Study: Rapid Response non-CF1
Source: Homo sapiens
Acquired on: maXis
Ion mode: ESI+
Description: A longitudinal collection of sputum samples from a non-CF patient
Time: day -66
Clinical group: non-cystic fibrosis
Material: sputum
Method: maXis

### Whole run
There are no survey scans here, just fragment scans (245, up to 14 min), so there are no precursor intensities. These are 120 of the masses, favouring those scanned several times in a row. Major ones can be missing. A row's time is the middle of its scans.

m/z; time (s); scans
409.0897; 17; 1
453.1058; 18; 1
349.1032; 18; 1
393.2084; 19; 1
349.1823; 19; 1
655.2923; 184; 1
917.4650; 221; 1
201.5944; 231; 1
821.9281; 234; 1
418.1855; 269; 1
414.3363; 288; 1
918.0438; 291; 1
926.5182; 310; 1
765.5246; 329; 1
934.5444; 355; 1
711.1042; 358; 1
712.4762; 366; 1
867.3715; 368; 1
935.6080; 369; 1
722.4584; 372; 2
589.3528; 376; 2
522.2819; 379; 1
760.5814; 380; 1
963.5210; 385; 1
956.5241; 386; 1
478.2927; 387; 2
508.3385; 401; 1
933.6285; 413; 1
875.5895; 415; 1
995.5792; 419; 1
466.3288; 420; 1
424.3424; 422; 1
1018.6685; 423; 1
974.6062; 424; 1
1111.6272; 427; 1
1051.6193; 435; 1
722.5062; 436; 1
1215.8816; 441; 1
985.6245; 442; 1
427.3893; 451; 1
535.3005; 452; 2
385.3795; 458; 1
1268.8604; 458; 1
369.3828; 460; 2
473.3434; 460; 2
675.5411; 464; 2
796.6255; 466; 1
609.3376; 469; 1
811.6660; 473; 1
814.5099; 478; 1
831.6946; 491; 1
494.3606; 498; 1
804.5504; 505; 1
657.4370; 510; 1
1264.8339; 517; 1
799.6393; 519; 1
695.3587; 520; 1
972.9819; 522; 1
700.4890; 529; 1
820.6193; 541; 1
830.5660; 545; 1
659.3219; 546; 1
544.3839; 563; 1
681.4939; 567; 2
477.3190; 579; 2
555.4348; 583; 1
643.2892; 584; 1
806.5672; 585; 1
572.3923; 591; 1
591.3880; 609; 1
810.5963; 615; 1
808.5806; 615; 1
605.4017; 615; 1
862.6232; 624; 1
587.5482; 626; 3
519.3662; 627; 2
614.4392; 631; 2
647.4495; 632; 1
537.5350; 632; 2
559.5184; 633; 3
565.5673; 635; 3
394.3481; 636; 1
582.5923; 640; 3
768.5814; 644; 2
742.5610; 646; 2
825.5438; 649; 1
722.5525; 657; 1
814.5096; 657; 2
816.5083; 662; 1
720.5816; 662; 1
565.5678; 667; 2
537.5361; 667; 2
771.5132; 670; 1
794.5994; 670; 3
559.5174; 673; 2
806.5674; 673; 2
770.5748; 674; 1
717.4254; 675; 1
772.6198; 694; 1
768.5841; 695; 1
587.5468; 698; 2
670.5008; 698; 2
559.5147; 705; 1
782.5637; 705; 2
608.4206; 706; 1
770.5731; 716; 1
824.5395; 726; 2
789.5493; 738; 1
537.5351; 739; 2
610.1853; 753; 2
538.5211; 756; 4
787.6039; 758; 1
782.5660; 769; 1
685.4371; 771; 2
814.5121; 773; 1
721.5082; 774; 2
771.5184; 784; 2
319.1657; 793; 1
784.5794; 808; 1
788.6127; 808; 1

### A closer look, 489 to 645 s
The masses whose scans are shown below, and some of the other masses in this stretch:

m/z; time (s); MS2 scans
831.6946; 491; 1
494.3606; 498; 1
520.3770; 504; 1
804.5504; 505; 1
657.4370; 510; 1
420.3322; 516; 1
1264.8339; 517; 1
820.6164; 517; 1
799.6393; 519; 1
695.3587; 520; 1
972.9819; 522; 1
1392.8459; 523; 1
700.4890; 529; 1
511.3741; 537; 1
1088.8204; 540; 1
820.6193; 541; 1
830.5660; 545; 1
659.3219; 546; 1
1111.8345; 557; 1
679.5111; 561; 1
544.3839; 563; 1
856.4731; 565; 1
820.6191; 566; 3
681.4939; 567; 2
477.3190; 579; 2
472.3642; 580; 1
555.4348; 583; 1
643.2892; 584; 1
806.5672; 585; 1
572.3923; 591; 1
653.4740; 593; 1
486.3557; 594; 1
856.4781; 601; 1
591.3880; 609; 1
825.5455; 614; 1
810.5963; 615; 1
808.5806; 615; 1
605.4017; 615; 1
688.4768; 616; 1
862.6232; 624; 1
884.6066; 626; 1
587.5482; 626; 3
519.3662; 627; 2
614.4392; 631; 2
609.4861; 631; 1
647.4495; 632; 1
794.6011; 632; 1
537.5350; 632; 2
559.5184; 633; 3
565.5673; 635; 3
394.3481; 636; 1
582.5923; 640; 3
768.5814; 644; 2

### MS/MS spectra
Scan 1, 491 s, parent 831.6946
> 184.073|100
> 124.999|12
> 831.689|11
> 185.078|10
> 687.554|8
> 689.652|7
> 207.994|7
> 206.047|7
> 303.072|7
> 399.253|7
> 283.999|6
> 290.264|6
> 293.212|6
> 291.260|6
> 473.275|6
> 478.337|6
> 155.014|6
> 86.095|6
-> Ion C47H96N2O7P+, likely [M+NH4]+ of C47H92NO7P; structure open.
Peak assignments:
  831.689 = precursor
  689.652 = C44H85N2O3+
  293.212 = C18H29O3+
  86.095 = C5H12N+

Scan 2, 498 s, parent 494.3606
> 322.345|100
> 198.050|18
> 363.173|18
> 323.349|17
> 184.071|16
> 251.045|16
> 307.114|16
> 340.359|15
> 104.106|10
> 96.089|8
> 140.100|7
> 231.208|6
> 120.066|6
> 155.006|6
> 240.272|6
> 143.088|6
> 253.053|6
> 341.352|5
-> The ion is C25H53NO6P+.

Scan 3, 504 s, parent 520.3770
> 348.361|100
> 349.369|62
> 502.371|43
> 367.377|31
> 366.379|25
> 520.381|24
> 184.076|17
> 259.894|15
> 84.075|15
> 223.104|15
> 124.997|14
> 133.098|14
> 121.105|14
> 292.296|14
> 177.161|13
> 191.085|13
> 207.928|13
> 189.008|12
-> Ion formula probably C27H55NO6P+.

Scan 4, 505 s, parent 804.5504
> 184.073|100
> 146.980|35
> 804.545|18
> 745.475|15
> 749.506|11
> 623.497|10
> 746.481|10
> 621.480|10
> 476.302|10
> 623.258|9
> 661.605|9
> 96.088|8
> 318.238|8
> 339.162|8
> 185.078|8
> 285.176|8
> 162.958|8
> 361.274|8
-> Probably PC 38:7, C46H78NO8P, as [M+H]+.
Peak assignments:
  804.545 = precursor
  749.506 = C43H74O8P+ (loss of C3H5N)
  361.274 = C23H37O3+

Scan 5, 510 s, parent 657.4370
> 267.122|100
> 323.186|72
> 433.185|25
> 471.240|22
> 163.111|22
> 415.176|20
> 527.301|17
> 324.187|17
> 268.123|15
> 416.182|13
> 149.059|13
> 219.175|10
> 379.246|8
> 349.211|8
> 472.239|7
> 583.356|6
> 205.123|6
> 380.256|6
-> Ion C39H61O8+, likely [M+H]+ of C39H60O8; structure open.
Peak assignments:
  527.301 = C31H43O7+ (loss of C8H18O)
  433.185 = C23H29O8+
  416.182 = C23H28O7+•
  415.176 = C23H27O7+
  379.246 = C22H35O5+
  323.186 = C18H27O5+
  267.122 = C14H19O5+
  163.111 = C11H15O+
  149.059 = C9H9O2+
Structure candidates for C39H60O8 [M+H]+, most likely first:
  CC(C)(C)c1cc(CCC(=O)OCC(CO)(CO)COC(=O)CCc2cc(C(C)(C)C)c(O)c(C(C)(C)C)c2)cc(C(C)(C)C)c1O (0.39)
  CC(C)(C)c1cc(CCC(=O)OCC(C)(COC(=O)CCc2cc(C(C)(C)C)c(O)c(C(C)(C)C)c2)C(O)O)cc(C(C)(C)C)c1O (0.06)
  something else (0.55)

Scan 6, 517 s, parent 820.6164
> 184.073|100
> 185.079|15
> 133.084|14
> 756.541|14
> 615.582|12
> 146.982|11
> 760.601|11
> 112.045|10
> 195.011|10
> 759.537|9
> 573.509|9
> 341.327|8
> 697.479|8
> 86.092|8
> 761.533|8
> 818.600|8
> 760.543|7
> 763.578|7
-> Probably PC O-40:6, C48H86NO7P, as [M+H]+.
Peak assignments:
  760.601 = C46H83NO5P+ (loss of C2H4O2)
  756.541 = C46H77O6P+•

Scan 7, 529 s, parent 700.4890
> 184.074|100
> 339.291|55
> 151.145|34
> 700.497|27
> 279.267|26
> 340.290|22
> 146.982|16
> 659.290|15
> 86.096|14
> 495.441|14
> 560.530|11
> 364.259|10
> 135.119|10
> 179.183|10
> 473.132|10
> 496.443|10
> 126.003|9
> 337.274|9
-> Tentatively the lipid PC 30:3 (C38H70NO8P, [M+H]+).
Peak assignments:
  700.497 = precursor
  495.441 = C31H59O4+
  364.259 = C18H39NO4P+
  337.274 = C21H37O3+
  279.267 = C19H35O+
  86.096 = C5H12N+

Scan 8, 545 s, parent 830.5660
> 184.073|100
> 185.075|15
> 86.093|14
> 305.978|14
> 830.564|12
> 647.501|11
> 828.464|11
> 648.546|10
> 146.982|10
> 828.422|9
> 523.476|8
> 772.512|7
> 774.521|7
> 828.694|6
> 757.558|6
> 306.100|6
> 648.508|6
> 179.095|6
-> Tentatively the lipid PC 40:8 (C48H81NO8P, [M]+).

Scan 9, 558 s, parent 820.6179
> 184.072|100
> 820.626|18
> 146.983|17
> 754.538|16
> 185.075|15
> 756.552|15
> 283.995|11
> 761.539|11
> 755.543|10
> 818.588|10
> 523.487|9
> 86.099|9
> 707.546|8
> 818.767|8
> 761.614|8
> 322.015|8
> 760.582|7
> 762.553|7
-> Ion C48H87NO7P+, likely [M+H]+ of C48H86NO7P; structure open. Likely class: Glycerophospholipids.
Peak assignments:
  820.626 = precursor
  523.487 = C37H63O+
  146.983 = C4H4O4P+

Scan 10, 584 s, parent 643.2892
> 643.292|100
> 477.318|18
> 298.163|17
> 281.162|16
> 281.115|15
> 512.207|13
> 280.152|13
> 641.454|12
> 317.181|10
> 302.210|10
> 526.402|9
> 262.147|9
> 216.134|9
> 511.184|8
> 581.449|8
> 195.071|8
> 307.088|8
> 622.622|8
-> Ion formula probably C33H50NaO7P2+. Another ion of the same compound would help confirm this.

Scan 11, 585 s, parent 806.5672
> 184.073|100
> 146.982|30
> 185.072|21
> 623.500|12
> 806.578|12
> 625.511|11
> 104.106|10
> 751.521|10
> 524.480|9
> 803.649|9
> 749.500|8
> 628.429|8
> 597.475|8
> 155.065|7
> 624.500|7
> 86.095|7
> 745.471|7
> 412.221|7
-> Probably PC 38:6, C46H80NO8P, as [M+H]+.
Peak assignments:
  806.578 = precursor
  624.500 = C40H66NO4+ (loss of C6H15O4P)
  524.480 = C36H62NO+

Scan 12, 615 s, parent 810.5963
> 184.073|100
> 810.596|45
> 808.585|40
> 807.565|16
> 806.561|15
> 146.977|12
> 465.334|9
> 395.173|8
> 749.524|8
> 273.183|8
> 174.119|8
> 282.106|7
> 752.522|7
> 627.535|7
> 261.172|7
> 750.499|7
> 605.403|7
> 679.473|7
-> Probably PC 38:4, C46H84NO8P, as [M+H]+.
Peak assignments:
  810.596 = precursor
  752.522 = C42H75NO8P+ (loss of C4H10)
  679.473 = C39H68O7P+ (loss of C7H17NO)
  627.535 = C41H71O4+ (loss of C5H14NO4P)
  465.334 = C24H50O6P+

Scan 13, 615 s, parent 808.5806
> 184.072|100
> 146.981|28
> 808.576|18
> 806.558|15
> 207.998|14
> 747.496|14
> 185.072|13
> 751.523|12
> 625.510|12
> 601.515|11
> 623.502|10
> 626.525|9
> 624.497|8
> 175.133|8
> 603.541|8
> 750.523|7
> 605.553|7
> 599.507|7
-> Probably PC 38:5, C46H82NO8P, as [M+H]+.
Peak assignments:
  808.576 = precursor
  751.523 = C43H76O8P+ (loss of C3H7N)
  601.515 = C39H69O4+
  175.133 = C9H19O3+

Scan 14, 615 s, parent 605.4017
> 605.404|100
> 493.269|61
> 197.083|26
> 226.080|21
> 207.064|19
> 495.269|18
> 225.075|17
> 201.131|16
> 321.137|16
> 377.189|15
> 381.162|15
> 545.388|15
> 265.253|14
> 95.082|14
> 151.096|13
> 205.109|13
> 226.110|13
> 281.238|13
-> Ion formula probably C33H58NaO8+. Another ion of the same compound would help confirm this.

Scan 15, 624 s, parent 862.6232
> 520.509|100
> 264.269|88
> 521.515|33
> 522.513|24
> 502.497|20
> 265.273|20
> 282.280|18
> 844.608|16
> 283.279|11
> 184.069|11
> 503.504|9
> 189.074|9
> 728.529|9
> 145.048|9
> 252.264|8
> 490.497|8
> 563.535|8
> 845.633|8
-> Tentatively the lipid Hex2Cer 34:1;O2 (C46H87NO13, [M+H]+).
Peak assignments:
  844.608 = C46H86NO12+ (loss of H2O)
  728.529 = C40H74NO10+ (loss of C6H14O3)
  520.509 = C34H66NO2+
  502.497 = C34H64NO+
  490.497 = C33H64NO+
  282.280 = C18H36NO+
  264.269 = C18H34N+

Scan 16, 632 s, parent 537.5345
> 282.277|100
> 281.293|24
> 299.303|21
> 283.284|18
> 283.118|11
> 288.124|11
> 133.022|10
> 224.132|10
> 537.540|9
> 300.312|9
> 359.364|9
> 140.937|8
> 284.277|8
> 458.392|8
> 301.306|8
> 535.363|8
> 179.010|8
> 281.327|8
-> Ion formula probably C34H69N2O2+. A better scan would help confirm this.
Peak assignments:
  537.540 = precursor
  359.364 = C21H47N2O2+ (loss of C13H22)
  282.277 = C18H36NO+
  281.293 = C18H37N2+
Structure candidates for C34H68N2O2 [M+H]+, most likely first:
  N-[2-(hexadecanoylamino)ethyl]hexadecanamide, CCCCCCCCCCCCCCCC(=O)NCCNC(=O)CCCCCCCCCCCCCCC (0.27)
  2-hexyl-N-[2-(2-hexyldecanoylamino)ethyl]decanamide, CCCCCCCCC(CCCCCC)C(=O)NCCNC(=O)C(CCCCCC)CCCCCCCC (0.03)
  something else (0.70)

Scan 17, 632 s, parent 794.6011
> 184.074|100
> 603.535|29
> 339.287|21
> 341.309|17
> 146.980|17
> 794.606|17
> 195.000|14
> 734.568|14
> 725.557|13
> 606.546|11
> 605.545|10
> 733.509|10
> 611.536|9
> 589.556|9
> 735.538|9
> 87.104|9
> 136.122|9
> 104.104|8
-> Probably PC O-38:5, C46H84NO7P, as [M+H]+.
Peak assignments:
  794.606 = precursor
  611.536 = C41H71O3+ (loss of C5H14NO4P)
  606.546 = C38H72NO4+ (loss of C8H13O3P)
  603.535 = C39H71O4+ (loss of C7H14NO3P)
  589.556 = C39H73O3+
  341.309 = C24H39N+•

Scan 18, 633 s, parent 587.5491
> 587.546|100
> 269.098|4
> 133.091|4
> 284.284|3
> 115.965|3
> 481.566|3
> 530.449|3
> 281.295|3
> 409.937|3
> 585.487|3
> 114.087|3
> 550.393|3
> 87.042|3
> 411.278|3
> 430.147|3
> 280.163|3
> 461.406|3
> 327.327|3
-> The ion is C36H72N2NaO2+. Another ion of the same compound would help confirm this.

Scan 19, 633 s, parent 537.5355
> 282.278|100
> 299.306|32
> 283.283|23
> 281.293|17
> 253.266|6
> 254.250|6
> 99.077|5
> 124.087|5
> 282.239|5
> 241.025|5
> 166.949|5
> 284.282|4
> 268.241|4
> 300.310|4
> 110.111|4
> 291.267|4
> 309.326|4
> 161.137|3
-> Tentatively N-[2-(hexadecanoylamino)ethyl]hexadecanamide, CCCCCCCCCCCCCCCC(=O)NCCNC(=O)CCCCCCCCCCCCCCC or a related isomer (C34H68N2O2, [M+H]+). Likely class: Fatty Acyls.
Peak assignments:
  299.306 = C18H39N2O+
  282.278 = C18H36NO+
  281.293 = C18H37N2+

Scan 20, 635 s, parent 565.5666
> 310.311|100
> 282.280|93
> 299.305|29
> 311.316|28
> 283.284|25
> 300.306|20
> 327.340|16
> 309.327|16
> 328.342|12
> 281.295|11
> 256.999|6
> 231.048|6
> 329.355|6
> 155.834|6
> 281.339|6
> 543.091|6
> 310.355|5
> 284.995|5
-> Likely N-[2-(hexadecanoylamino)ethyl]octadecanamide, CCCCCCCCCCCCCCCCCC(=O)NCCNC(=O)CCCCCCCCCCCCCCC or a close isomer (C36H72N2O2, [M+H]+).
Peak assignments:
  310.311 = C20H40NO+
  309.327 = C20H41N2+
  299.305 = C18H39N2O+
  282.280 = C18H36NO+
  281.295 = C18H37N2+

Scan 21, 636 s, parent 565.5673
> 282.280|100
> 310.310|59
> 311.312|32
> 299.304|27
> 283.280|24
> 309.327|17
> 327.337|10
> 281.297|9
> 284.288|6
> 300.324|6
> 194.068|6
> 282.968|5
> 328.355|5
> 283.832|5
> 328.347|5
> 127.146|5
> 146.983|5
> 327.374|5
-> Likely N-[2-(hexadecanoylamino)ethyl]octadecanamide, CCCCCCCCCCCCCCCCCC(=O)NCCNC(=O)CCCCCCCCCCCCCCC or a close isomer (C36H72N2O2, [M+H]+). Likely class: Fatty Acyls.
Peak assignments:
  327.374 = C21H47N2+
  327.337 = C20H43N2O+
  310.310 = C20H40NO+
  309.327 = C20H41N2+
  299.304 = C18H39N2O+
  282.280 = C18H36NO+

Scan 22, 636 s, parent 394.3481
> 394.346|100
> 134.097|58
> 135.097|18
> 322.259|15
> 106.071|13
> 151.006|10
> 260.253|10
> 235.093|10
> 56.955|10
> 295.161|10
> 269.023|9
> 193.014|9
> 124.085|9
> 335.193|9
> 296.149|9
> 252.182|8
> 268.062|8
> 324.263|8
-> [M+H]+ of C28H43N; best candidate, uncertain: DODPA, CC(C)(C)CC(C)(C)c1ccc(Nc2ccc(C(C)(C)CC(C)(C)C)cc2)cc1.

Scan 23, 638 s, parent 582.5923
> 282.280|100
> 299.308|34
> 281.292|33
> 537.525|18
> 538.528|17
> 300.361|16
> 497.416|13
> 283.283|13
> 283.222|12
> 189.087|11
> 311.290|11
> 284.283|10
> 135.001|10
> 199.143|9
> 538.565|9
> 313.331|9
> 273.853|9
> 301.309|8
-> The ion is C36H76N3O2+. Another ion of the same compound would help confirm this.

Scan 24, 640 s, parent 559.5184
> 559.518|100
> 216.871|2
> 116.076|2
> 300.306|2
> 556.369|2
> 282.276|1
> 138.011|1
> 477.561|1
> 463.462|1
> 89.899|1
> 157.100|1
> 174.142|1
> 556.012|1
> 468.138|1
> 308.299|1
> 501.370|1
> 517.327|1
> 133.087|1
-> Elutes with scan 19, and the two masses fit one molecule, C34H68N2O2, as [M+H]+ there and [M+Na]+ here. So this ion is probably C34H68N2NaO2+.

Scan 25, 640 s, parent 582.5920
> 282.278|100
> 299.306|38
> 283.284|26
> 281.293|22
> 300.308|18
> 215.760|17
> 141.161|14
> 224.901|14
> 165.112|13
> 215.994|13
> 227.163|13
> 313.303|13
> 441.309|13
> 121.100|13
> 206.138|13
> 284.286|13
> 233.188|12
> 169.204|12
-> Ion formula probably C36H76N3O2+. Another ion of the same compound would help confirm this.

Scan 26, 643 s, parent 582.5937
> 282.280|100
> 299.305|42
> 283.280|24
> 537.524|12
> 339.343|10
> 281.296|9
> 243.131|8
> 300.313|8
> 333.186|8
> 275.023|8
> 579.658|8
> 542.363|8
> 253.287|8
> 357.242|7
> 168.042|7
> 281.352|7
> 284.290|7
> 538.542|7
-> The ion is C36H76N3O2+. Another ion of the same compound would help confirm this.
Peak assignments:
  299.305 = C18H39N2O+
  282.280 = C18H36NO+
  281.296 = C18H37N2+

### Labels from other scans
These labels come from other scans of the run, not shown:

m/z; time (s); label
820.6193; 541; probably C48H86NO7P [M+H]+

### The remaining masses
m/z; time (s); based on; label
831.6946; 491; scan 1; probably C47H92NO7P [M+NH4]+
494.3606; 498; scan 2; probably C25H53NO6P+
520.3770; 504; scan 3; tentatively C27H55NO6P+
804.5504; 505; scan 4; likely PC 38:7, C46H78NO8P [M+H]+
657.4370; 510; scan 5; probably C39H60O8 [M+H]+
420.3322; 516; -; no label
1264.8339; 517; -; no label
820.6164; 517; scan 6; likely PC O-40:6, C48H86NO7P [M+H]+
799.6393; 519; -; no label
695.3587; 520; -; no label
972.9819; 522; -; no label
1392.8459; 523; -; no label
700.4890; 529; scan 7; tentatively PC 30:3, C38H70NO8P [M+H]+
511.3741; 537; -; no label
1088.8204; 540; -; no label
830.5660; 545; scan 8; tentatively PC 40:8, C48H81NO8P [M]+
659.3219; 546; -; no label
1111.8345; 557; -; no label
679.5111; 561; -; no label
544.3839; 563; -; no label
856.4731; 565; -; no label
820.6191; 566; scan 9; probably C48H86NO7P [M+H]+
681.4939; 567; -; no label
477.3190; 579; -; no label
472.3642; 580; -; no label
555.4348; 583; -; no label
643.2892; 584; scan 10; tentatively C33H50NaO7P2+
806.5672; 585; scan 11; likely PC 38:6, C46H80NO8P [M+H]+
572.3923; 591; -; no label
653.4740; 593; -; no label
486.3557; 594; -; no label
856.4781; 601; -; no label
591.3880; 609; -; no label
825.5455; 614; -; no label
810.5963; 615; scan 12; likely PC 38:4, C46H84NO8P [M+H]+
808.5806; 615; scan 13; likely PC 38:5, C46H82NO8P [M+H]+
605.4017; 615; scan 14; tentatively C33H58NaO8+
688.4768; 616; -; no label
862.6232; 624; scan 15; tentatively Hex2Cer 34:1;O2, C46H87NO13 [M+H]+
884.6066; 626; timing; probably [M+Na]+ of the molecule that gives 862.6232 (tentatively Hex2Cer 34:1;O2)
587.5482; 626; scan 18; probably C36H72N2NaO2+
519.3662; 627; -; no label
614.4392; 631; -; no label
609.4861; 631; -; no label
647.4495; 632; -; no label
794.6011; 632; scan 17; likely PC O-38:5, C46H84NO7P [M+H]+
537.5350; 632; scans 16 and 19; tentatively N-[2-(hexadecanoylamino)ethyl]hexadecanamide or an isomer, C34H68N2O2 [M+H]+, usually a lab contaminant
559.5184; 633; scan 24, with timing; probably [M+Na]+ of the molecule that gives 537.5350 (tentatively N-[2-(hexadecanoylamino)ethyl]hexadecanamide or an isomer), usually a lab contaminant
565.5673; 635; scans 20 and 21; likely N-[2-(hexadecanoylamino)ethyl]octadecanamide or an isomer, C36H72N2O2 [M+H]+, usually a lab contaminant
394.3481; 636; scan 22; tentatively DODPA, C28H43N [M+H]+, usually a lab contaminant
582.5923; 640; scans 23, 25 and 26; probably C36H76N3O2+
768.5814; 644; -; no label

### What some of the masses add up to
- At 624 s, 2 masses probably come from one molecule, tentatively Hex2Cer 34:1;O2 (C46H87NO13): 862.6232 [M+H]+ and 884.6066 [M+Na]+.
- At 632 s, 2 masses probably come from one molecule, tentatively N-[2-(hexadecanoylamino)ethyl]hexadecanamide or an isomer (C34H68N2O2), usually a lab contaminant: 537.5350 [M+H]+ and 559.5184 [M+Na]+.